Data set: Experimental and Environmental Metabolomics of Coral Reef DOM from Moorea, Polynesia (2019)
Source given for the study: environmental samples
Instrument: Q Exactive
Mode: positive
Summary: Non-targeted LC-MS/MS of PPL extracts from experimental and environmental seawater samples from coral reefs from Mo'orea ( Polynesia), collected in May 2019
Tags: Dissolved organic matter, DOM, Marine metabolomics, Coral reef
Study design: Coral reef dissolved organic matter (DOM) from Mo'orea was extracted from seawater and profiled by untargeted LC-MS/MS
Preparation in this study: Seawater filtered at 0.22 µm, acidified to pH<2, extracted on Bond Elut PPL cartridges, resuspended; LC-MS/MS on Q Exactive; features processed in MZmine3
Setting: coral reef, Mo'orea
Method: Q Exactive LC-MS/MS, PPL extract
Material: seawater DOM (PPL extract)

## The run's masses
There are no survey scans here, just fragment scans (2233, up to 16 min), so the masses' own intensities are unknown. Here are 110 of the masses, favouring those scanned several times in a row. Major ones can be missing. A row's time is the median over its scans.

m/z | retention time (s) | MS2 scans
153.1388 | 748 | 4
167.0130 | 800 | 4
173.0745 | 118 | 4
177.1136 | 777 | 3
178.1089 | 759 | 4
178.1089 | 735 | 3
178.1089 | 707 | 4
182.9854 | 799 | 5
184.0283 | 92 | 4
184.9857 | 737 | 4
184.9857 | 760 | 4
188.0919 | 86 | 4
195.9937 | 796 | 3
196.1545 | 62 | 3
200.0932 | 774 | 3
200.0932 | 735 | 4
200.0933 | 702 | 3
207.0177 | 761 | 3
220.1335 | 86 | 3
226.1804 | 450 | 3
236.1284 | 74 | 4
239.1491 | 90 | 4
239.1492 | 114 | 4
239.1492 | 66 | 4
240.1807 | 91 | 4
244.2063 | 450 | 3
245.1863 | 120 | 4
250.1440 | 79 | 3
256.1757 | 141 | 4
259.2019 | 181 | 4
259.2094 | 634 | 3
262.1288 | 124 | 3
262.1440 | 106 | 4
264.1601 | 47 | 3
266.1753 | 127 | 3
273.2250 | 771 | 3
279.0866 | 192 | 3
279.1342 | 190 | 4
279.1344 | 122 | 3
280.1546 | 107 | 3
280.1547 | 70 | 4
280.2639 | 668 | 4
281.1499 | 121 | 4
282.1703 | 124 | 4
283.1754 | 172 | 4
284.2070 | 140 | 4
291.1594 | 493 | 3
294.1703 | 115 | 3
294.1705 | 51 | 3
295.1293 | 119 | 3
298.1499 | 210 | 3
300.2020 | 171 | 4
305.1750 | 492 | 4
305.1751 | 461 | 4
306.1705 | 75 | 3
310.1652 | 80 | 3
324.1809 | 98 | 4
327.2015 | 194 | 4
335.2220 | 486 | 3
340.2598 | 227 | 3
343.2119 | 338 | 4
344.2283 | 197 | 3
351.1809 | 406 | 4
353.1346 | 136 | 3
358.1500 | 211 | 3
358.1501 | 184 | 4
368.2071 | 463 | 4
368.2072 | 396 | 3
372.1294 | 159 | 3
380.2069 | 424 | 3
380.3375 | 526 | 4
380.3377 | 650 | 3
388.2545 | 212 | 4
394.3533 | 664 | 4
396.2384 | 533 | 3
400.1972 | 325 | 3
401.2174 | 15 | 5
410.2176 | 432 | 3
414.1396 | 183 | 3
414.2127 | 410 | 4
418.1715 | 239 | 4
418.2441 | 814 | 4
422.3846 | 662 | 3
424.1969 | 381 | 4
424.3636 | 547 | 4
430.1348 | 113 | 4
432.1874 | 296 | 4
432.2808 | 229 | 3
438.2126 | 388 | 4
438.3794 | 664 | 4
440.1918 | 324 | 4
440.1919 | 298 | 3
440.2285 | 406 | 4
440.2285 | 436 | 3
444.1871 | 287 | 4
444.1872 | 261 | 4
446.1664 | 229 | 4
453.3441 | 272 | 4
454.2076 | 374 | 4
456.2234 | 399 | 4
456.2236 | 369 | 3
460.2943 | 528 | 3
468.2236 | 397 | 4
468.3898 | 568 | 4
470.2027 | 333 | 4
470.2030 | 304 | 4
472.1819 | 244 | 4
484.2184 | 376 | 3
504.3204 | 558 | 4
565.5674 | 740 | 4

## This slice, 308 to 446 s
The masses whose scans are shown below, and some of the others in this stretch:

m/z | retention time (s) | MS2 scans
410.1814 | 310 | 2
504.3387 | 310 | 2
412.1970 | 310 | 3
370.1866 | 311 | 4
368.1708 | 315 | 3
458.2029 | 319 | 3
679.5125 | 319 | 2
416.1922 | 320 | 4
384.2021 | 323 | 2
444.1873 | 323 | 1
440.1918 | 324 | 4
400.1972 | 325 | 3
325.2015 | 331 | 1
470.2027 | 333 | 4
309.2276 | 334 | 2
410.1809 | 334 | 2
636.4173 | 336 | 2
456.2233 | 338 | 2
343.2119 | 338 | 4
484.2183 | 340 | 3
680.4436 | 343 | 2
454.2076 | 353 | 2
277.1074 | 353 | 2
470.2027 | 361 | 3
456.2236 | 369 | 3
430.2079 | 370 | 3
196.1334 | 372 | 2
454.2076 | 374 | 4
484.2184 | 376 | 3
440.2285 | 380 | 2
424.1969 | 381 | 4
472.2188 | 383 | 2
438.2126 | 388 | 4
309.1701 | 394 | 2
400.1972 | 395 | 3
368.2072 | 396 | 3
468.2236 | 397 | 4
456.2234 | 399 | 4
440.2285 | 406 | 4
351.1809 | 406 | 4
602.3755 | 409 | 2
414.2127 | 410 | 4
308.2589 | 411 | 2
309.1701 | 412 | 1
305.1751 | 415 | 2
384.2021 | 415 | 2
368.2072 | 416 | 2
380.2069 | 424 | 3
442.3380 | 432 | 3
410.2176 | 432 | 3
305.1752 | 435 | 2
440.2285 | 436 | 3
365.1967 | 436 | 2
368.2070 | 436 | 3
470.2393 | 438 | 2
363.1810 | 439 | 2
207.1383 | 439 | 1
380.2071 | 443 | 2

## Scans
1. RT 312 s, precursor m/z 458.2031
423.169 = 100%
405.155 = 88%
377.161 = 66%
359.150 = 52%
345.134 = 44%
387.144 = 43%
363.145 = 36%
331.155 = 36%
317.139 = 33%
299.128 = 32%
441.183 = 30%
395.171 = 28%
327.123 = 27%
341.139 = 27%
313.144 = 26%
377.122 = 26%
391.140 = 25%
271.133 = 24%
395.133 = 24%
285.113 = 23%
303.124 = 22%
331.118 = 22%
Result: Ion C21H32NO10+, likely [M+NH4]+ of C21H28O10; structure open.
Peak assignments: 299.128 C18H19O4+; 313.144 C19H21O4+; 317.139 C18H21O5+; 327.123 C19H19O5+; 331.118 C18H19O6+; 331.155 C19H23O5+; 341.139 C20H21O5+; 345.134 C19H21O6+; 359.150 C20H23O6+; 363.145 C19H23O7+; 377.161 C20H25O7+; 387.144 C21H23O7+; 391.140 C20H23O8+; 395.133 C19H23O9+; 395.171 C20H27O8+ (loss of CH5NO2); 405.155 C21H25O8+ (loss of 2 H2O + NH3)

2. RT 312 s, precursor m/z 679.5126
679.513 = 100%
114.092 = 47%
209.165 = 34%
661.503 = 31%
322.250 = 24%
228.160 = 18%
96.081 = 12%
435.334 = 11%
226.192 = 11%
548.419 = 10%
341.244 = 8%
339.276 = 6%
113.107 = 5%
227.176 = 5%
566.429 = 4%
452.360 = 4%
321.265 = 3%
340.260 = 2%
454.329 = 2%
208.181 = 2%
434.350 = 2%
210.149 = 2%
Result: Best ion formula, uncertain: C36H67N6O6+.
Peak assignments: 96.081 C6H10N+; 113.107 C6H13N2+; 114.092 C6H12NO+; 208.181 C12H22N3+; 209.165 C12H21N2O+; 210.149 C12H20NO2+; 226.192 C12H24N3O+; 227.176 C12H23N2O2+; 228.160 C12H22NO3+; 321.265 C18H33N4O+; 322.250 C18H32N3O2+; 339.276 C18H35N4O2+; 340.260 C18H34N3O3+; 341.244 C18H33N2O4+; 434.350 C24H44N5O2+; 435.334 C24H43N4O3+; 452.360 C24H46N5O3+; 454.329 C24H44N3O5+; 548.419 C30H54N5O4+; 566.429 C30H56N5O5+; 661.503 C36H65N6O5+ (loss of H2O); 679.513 C36H67N6O6+ precursor

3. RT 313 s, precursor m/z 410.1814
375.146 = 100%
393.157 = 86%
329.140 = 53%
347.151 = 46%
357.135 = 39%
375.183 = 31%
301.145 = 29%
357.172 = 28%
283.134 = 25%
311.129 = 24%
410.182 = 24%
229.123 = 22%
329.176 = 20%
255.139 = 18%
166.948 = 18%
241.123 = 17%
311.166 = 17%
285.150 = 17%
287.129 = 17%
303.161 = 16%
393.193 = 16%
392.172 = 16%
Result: Ion C20H28NO8+, likely [M+NH4]+ of C20H24O8; structure open.

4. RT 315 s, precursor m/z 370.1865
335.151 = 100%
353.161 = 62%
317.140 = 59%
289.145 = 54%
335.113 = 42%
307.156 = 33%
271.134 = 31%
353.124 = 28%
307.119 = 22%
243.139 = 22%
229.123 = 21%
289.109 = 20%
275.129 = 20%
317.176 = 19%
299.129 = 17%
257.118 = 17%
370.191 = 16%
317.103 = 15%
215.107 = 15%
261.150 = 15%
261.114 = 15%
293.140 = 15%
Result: Ion C18H28NO7+, likely [M+NH4]+ of C18H24O7; structure open.

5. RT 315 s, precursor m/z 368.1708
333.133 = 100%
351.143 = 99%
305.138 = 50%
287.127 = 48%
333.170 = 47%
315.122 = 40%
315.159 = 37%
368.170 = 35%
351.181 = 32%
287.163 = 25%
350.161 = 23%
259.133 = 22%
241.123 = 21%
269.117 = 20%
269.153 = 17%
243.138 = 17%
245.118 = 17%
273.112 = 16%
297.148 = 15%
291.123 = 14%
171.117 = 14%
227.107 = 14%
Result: Ion formula C18H26NO7+; adduct and structure open.
Peak assignments: 171.117 C13H15+; 227.107 C15H15O2+; 241.123 C16H17O2+; 243.138 C16H19O2+; 245.118 C15H17O3+; 259.133 C16H19O3+; 269.117 C17H17O3+; 273.112 C16H17O4+; 287.127 C17H19O4+; 291.123 C16H19O5+ (loss of C2H7NO2); 350.161 C18H24NO6+ (loss of H2O); 351.143 C18H23O7+ (loss of NH3); 368.170 C18H26NO7+ precursor

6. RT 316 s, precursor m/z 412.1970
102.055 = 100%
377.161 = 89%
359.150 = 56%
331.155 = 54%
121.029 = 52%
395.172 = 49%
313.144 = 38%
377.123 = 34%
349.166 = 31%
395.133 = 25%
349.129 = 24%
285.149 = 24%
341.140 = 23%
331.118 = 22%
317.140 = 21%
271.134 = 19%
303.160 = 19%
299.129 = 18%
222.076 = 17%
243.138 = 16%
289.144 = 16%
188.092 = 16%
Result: Ion formula C20H30NO8+; adduct and structure open. A better scan would help confirm this.
Peak assignments: 121.029 C7H5O2+; 188.092 C8H14NO4+; 222.076 C11H12NO4+; 243.138 C16H19O2+; 271.134 C17H19O3+; 285.149 C18H21O3+; 289.144 C17H21O4+; 299.129 C18H19O4+; 303.160 C18H23O4+; 313.144 C19H21O4+; 317.140 C18H21O5+; 331.118 C18H19O6+; 331.155 C19H23O5+; 341.140 C20H21O5+; 349.129 C18H21O7+; 349.166 C19H25O6+ (loss of CH5NO2); 359.150 C20H23O6+ (loss of 2 H2O + NH3); 377.161 C20H25O7+ (loss of H2O + NH3)

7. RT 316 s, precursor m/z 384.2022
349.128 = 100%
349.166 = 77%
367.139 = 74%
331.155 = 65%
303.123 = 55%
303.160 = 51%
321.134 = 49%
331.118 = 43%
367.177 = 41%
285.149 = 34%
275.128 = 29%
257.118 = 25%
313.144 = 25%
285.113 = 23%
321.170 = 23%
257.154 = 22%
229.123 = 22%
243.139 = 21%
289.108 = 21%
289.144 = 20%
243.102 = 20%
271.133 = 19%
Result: Ion C19H30NO7+, likely [M+NH4]+ of C19H26O7; structure open.
Peak assignments: 243.139 C16H19O2+; 257.118 C16H17O3+; 257.154 C17H21O2+; 271.133 C17H19O3+; 275.128 C16H19O4+; 285.113 C17H17O4+; 285.149 C18H21O3+; 289.108 C16H17O5+; 289.144 C17H21O4+; 303.123 C17H19O5+; 303.160 C18H23O4+; 313.144 C19H21O4+; 321.134 C17H21O6+; 321.170 C18H25O5+ (loss of CH5NO2); 331.155 C19H23O5+ (loss of 2 H2O + NH3); 349.166 C19H25O6+ (loss of H2O + NH3); 367.177 C19H27O7+ (loss of NH3)

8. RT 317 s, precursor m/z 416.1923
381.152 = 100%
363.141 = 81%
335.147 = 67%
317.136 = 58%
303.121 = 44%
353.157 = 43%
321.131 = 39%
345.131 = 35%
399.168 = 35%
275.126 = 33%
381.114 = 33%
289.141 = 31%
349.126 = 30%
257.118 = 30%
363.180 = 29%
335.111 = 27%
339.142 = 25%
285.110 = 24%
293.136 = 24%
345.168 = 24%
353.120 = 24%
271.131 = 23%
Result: Ion formula C19H30NO9+; adduct and structure open. A better scan would help confirm this.

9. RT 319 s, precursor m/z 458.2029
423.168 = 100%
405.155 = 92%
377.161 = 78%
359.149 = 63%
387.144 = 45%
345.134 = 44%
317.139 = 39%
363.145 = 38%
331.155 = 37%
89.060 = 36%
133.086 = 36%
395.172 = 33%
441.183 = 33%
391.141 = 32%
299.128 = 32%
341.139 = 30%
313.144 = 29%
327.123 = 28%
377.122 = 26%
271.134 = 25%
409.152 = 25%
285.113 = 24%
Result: Ion C21H32NO10+, likely [M+NH4]+ of C21H28O10; structure open.
Peak assignments: 89.060 C4H9O2+; 133.086 C6H13O3+; 299.128 C18H19O4+; 313.144 C19H21O4+; 317.139 C18H21O5+; 327.123 C19H19O5+; 331.155 C19H23O5+; 341.139 C20H21O5+; 345.134 C19H21O6+; 359.149 C20H23O6+; 363.145 C19H23O7+; 377.161 C20H25O7+; 387.144 C21H23O7+; 395.172 C20H27O8+ (loss of CH5NO2); 405.155 C21H25O8+ (loss of 2 H2O + NH3)

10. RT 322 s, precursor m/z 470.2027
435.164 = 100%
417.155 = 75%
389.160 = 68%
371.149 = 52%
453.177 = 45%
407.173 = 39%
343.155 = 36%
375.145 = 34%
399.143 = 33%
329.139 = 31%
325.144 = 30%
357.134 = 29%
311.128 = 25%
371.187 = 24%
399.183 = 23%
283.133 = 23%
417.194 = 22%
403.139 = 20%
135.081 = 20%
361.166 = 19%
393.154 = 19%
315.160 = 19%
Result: Ion C22H32NO10+, likely [M+NH4]+ of C22H28O10; structure open.
Peak assignments: 135.081 C9H11O+; 311.128 C19H19O4+; 315.160 C19H23O4+; 325.144 C20H21O4+; 329.139 C19H21O5+; 343.155 C20H23O5+; 357.134 C20H21O6+; 371.149 C21H23O6+; 375.145 C20H23O7+; 389.160 C21H25O7+; 393.154 C20H25O8+ (loss of C2H7NO2); 403.139 C21H23O8+; 417.155 C22H25O8+ (loss of 2 H2O + NH3); 453.177 C22H29O10+ (loss of NH3)

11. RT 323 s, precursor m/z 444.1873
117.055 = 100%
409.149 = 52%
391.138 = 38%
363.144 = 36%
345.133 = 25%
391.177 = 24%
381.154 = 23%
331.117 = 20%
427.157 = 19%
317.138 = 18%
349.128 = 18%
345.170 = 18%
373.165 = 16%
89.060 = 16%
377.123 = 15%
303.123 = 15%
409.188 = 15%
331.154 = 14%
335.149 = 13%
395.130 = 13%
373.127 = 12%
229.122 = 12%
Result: Ion C20H30NO10+, likely [M+NH4]+ of C20H26O10; structure open.
Peak assignments: 89.060 C4H9O2+; 117.055 C5H9O3+; 229.122 C15H17O2+; 303.123 C17H19O5+; 317.138 C18H21O5+; 331.117 C18H19O6+; 331.154 C19H23O5+; 335.149 C18H23O6+; 345.133 C19H21O6+; 349.128 C18H21O7+; 363.144 C19H23O7+; 377.123 C19H21O8+; 381.154 C19H25O8+ (loss of CH5NO2); 409.149 C20H25O9+ (loss of H2O + NH3)

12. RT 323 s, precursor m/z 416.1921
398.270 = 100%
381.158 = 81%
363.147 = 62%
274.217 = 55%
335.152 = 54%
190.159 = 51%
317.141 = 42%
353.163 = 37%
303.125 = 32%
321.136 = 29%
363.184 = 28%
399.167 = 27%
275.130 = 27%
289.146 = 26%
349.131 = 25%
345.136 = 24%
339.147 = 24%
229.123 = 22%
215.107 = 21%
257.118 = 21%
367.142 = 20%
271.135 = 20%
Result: Ion formula C19H30NO9+; adduct and structure open. This ion alone may not settle the call.

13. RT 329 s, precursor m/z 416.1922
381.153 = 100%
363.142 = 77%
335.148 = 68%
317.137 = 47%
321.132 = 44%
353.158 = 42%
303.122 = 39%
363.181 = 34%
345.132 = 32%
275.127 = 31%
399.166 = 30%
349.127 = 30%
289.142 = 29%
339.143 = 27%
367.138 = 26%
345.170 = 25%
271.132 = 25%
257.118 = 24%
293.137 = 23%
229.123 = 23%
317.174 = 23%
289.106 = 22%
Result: Ion C19H30NO9+, likely [M+NH4]+ of C19H26O9; structure open.

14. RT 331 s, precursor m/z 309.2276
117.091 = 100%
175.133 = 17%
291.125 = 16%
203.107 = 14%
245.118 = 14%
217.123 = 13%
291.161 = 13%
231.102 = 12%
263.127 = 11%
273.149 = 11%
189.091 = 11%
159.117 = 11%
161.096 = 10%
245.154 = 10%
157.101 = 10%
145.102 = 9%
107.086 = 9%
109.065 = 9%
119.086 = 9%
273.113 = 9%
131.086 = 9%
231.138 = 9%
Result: Tentatively PPG (5), CC(O)COC(C)COC(C)COC(C)COC(C)CO or a related isomer (C15H32O6, [M+H]+).
Peak assignments: 107.086 C8H11+; 109.065 C7H9O+; 117.091 C6H13O2+; 119.086 C9H11+; 131.086 C10H11+; 145.102 C11H13+; 157.101 C12H13+; 159.117 C12H15+; 161.096 C11H13O+; 175.133 C9H19O3+

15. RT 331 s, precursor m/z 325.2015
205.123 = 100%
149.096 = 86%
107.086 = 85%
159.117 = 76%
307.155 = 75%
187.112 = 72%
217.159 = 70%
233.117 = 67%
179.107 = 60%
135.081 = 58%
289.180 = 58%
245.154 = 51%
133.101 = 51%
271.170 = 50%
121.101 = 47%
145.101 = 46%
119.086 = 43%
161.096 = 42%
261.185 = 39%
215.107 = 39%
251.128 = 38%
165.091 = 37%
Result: Ion C18H29O5+, likely [M+H]+ of C18H28O5; structure open.
Peak assignments: 107.086 C8H11+; 119.086 C9H11+; 121.101 C9H13+; 133.101 C10H13+; 135.081 C9H11O+; 145.101 C11H13+; 149.096 C10H13O+; 159.117 C12H15+; 161.096 C11H13O+; 165.091 C10H13O2+; 179.107 C11H15O2+; 205.123 C13H17O2+; 217.159 C15H21O+; 245.154 C16H21O2+; 251.128 C14H19O4+ (loss of C4H10O); 261.185 C17H25O2+ (loss of CH2O2 + H2O); 271.170 C18H23O2+ (loss of 3 H2O); 289.180 C18H25O3+ (loss of 2 H2O)

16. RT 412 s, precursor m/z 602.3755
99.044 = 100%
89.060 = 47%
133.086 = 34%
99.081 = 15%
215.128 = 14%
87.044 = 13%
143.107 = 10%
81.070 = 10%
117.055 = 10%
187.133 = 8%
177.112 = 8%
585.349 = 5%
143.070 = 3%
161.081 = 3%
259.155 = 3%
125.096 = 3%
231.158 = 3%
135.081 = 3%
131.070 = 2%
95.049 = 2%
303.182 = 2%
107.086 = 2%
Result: Ion C27H56NO13+, likely [M+NH4]+ of C27H52O13; structure open.
Peak assignments: 81.070 C6H9+; 87.044 C4H7O2+; 89.060 C4H9O2+; 99.044 C5H7O2+; 99.081 C6H11O+; 117.055 C5H9O3+; 133.086 C6H13O3+; 143.107 C8H15O2+; 177.112 C8H17O4+; 187.133 C10H19O3+; 215.128 C11H19O4+; 585.349 C27H53O13+ (loss of NH3)

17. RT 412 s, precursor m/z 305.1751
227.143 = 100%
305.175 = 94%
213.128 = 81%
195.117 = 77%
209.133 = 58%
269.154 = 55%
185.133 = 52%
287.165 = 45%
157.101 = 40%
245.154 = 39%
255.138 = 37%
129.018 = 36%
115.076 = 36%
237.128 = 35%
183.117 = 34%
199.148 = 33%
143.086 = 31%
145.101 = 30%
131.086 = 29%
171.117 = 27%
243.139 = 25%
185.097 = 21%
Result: Ion formula C18H25O4+; adduct and structure open.
Peak assignments: 115.076 C6H11O2+; 129.018 C5H5O4+; 131.086 C10H11+; 143.086 C11H11+; 145.101 C11H13+; 157.101 C12H13+; 171.117 C13H15+; 183.117 C14H15+; 185.097 C13H13O+; 185.133 C14H17+; 195.117 C15H15+; 199.148 C15H19+; 209.133 C16H17+; 213.128 C15H17O+ (loss of C3H8O3); 227.143 C16H19O+ (loss of C2H6O3); 237.128 C17H17O+; 243.139 C16H19O2+ (loss of C2H6O2); 245.154 C16H21O2+ (loss of C2H4O2); 255.138 C17H19O2+; 269.154 C18H21O2+ (loss of 2 H2O); 287.165 C18H23O3+ (loss of H2O); 305.175 C18H25O4+ precursor

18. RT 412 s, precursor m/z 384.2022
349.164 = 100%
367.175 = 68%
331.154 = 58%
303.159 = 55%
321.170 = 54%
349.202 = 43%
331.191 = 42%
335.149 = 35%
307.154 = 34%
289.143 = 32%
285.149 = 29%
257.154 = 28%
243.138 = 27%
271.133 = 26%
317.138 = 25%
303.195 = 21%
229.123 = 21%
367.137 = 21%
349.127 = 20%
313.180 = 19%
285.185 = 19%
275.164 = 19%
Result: Ion C19H30NO7+, likely [M+NH4]+ of C19H26O7; structure open.
Peak assignments: 243.138 C16H19O2+; 257.154 C17H21O2+; 271.133 C17H19O3+; 275.164 C17H23O3+; 285.149 C18H21O3+; 289.143 C17H21O4+; 303.159 C18H23O4+; 307.154 C17H23O5+ (loss of C2H7NO2); 317.138 C18H21O5+; 321.170 C18H25O5+ (loss of CH5NO2); 331.154 C19H23O5+ (loss of 2 H2O + NH3); 335.149 C18H23O6+; 349.164 C19H25O6+ (loss of H2O + NH3); 367.175 C19H27O7+ (loss of NH3)

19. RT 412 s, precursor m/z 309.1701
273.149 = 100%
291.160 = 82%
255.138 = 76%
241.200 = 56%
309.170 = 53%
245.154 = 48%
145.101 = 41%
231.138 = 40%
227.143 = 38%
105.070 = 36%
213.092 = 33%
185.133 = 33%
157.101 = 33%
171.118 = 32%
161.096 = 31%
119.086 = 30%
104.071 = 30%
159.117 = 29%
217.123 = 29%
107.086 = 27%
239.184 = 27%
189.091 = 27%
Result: Ion formula C17H25O5+; adduct and structure open.
Peak assignments: 105.070 C8H9+; 107.086 C8H11+; 119.086 C9H11+; 145.101 C11H13+; 157.101 C12H13+; 159.117 C12H15+; 161.096 C11H13O+; 171.118 C13H15+; 185.133 C14H17+; 189.091 C12H13O2+; 213.092 C14H13O2+; 217.123 C14H17O2+ (loss of C3H8O3); 227.143 C16H19O+; 231.138 C15H19O2+ (loss of C2H6O3); 245.154 C16H21O2+ (loss of CH2O2 + H2O); 255.138 C17H19O2+ (loss of 3 H2O); 273.149 C17H21O3+ (loss of 2 H2O); 291.160 C17H23O4+ (loss of H2O); 309.170 C17H25O5+ precursor

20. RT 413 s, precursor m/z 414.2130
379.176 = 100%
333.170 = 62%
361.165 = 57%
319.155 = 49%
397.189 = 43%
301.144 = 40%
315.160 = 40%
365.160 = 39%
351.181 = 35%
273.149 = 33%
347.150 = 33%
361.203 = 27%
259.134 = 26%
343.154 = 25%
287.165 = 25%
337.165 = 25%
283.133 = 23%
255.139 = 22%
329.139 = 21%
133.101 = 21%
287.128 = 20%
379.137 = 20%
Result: Ion C20H32NO8+, likely [M+NH4]+ of C20H28O8; structure open.
Peak assignments: 133.101 C10H13+; 255.139 C17H19O2+; 273.149 C17H21O3+; 283.133 C18H19O3+; 287.128 C17H19O4+; 287.165 C18H23O3+; 301.144 C18H21O4+; 315.160 C19H23O4+; 319.155 C18H23O5+; 329.139 C19H21O5+; 333.170 C19H25O5+; 337.165 C18H25O6+ (loss of C2H7NO2); 343.154 C20H23O5+; 347.150 C19H23O6+; 351.181 C19H27O6+ (loss of CH5NO2); 361.165 C20H25O6+ (loss of 2 H2O + NH3); 365.160 C19H25O7+; 379.176 C20H27O7+ (loss of H2O + NH3)

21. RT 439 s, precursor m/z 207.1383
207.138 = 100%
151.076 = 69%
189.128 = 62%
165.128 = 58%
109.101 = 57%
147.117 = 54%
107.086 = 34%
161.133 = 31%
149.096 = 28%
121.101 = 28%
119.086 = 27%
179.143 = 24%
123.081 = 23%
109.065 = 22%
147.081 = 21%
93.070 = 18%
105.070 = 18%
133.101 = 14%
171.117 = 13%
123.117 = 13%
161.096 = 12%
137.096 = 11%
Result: Ion formula C13H19O2+; adduct and structure open.
Peak assignments: 93.070 C7H9+; 105.070 C8H9+; 107.086 C8H11+; 109.065 C7H9O+ (loss of C6H10O); 109.101 C8H13+ (loss of C5H6O2); 119.086 C9H11+ (loss of C4H8O2); 121.101 C9H13+ (loss of C4H6O2); 123.081 C8H11O+ (loss of C5H8O); 123.117 C9H15+ (loss of C4H4O2); 133.101 C10H13+ (loss of C3H6O2); 137.096 C9H13O+ (loss of C4H6O); 147.081 C10H11O+ (loss of C3H8O); 147.117 C11H15+ (loss of C2H4O2); 149.096 C10H13O+ (loss of C3H6O); 151.076 C9H11O2+ (loss of C4H8); 161.096 C11H13O+ (loss of C2H6O); 161.133 C12H17+ (loss of CH2O2); 165.128 C11H17O+ (loss of C2H2O); 171.117 C13H15+ (loss of 2 H2O); 179.143 C12H19O+ (loss of CO); 189.128 C13H17O+ (loss of H2O); 207.138 C13H19O2+ precursor

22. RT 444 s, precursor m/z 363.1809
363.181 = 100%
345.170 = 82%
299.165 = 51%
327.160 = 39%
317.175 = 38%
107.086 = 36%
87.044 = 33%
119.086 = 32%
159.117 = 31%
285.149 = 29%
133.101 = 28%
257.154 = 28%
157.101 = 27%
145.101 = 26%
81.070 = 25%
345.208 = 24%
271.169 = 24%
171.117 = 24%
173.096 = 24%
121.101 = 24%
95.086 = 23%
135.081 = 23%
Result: Ion formula C20H27O6+; adduct and structure open.
Peak assignments: 81.070 C6H9+; 87.044 C4H7O2+; 95.086 C7H11+; 107.086 C8H11+; 119.086 C9H11+; 121.101 C9H13+; 133.101 C10H13+; 135.081 C9H11O+; 145.101 C11H13+; 157.101 C12H13+; 159.117 C12H15+; 171.117 C13H15+; 173.096 C12H13O+; 257.154 C17H21O2+; 271.169 C18H23O2+ (loss of C2H4O4); 285.149 C18H21O3+ (loss of C2H6O3); 299.165 C19H23O3+ (loss of CH2O2 + H2O); 317.175 C19H25O4+ (loss of CH2O2); 327.160 C20H23O4+ (loss of 2 H2O); 345.170 C20H25O5+ (loss of H2O); 363.181 C20H27O6+ precursor

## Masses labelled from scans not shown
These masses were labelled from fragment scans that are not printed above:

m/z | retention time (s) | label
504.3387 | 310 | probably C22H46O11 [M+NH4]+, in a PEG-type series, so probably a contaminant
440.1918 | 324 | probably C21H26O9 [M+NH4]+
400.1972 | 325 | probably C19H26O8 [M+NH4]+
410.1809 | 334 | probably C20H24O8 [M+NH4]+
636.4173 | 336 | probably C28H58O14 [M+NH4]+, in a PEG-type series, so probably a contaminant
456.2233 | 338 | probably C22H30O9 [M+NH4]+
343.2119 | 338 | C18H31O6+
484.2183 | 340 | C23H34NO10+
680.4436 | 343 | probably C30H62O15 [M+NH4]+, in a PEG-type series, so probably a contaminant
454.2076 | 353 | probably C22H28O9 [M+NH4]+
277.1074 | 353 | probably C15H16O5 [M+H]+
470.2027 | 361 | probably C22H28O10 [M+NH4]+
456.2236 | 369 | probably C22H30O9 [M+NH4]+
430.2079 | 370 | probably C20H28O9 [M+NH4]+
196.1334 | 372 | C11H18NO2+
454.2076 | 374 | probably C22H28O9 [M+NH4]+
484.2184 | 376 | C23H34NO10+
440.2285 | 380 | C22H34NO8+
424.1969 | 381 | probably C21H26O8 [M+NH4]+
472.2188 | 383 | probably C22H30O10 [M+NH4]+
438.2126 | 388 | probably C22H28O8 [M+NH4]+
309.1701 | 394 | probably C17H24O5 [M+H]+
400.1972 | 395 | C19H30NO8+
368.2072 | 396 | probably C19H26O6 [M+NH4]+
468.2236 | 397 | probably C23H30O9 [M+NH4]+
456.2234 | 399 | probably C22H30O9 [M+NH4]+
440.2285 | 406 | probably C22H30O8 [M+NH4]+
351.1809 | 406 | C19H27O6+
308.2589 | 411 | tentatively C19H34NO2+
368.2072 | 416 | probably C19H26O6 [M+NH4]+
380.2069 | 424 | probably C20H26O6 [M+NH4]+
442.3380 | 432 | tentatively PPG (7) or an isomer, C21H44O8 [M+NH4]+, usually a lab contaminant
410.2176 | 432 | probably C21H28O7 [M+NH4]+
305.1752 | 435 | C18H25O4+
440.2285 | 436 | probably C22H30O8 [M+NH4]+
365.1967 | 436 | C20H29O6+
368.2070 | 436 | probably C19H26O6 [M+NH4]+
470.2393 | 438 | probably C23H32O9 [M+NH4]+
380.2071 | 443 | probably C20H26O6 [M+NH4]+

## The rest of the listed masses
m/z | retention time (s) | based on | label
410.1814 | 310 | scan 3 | probably C20H24O8 [M+NH4]+
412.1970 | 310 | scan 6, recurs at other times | probably C20H30NO8+ (perhaps background, or a peak's tail)
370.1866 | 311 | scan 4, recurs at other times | probably C18H24O7 [M+NH4]+ (perhaps background, or a peak's tail)
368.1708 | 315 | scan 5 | C18H26NO7+
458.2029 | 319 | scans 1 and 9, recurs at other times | probably C21H28O10 [M+NH4]+ (perhaps background, or a peak's tail)
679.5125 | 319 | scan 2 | tentatively C36H67N6O6+
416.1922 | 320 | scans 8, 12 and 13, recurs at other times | probably C19H26O9 [M+NH4]+ (perhaps background, or a peak's tail)
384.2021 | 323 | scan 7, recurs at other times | probably C19H26O7 [M+NH4]+ (perhaps background, or a peak's tail)
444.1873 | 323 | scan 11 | probably C20H26O10 [M+NH4]+
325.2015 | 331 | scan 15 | probably C18H28O5 [M+H]+
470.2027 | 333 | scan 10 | probably C22H28O10 [M+NH4]+
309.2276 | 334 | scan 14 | tentatively PPG (5) or an isomer, C15H32O6 [M+H]+, usually a lab contaminant
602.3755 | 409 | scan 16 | probably C27H52O13 [M+NH4]+, in a PEG-type series, so probably a contaminant
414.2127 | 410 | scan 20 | probably C20H28O8 [M+NH4]+
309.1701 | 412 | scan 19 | C17H25O5+
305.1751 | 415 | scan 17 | C18H25O4+
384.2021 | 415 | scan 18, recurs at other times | probably C19H26O7 [M+NH4]+ (perhaps background, or a peak's tail)
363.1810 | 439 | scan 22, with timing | probably [M+H]+ of the molecule that gives 380.2071 (C20H26O6)
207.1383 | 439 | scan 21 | C13H19O2+

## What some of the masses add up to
- At 443 s, 2 masses probably come from one molecule, C20H26O6: 380.2071 [M+NH4]+ and 363.1810 [M+H]+.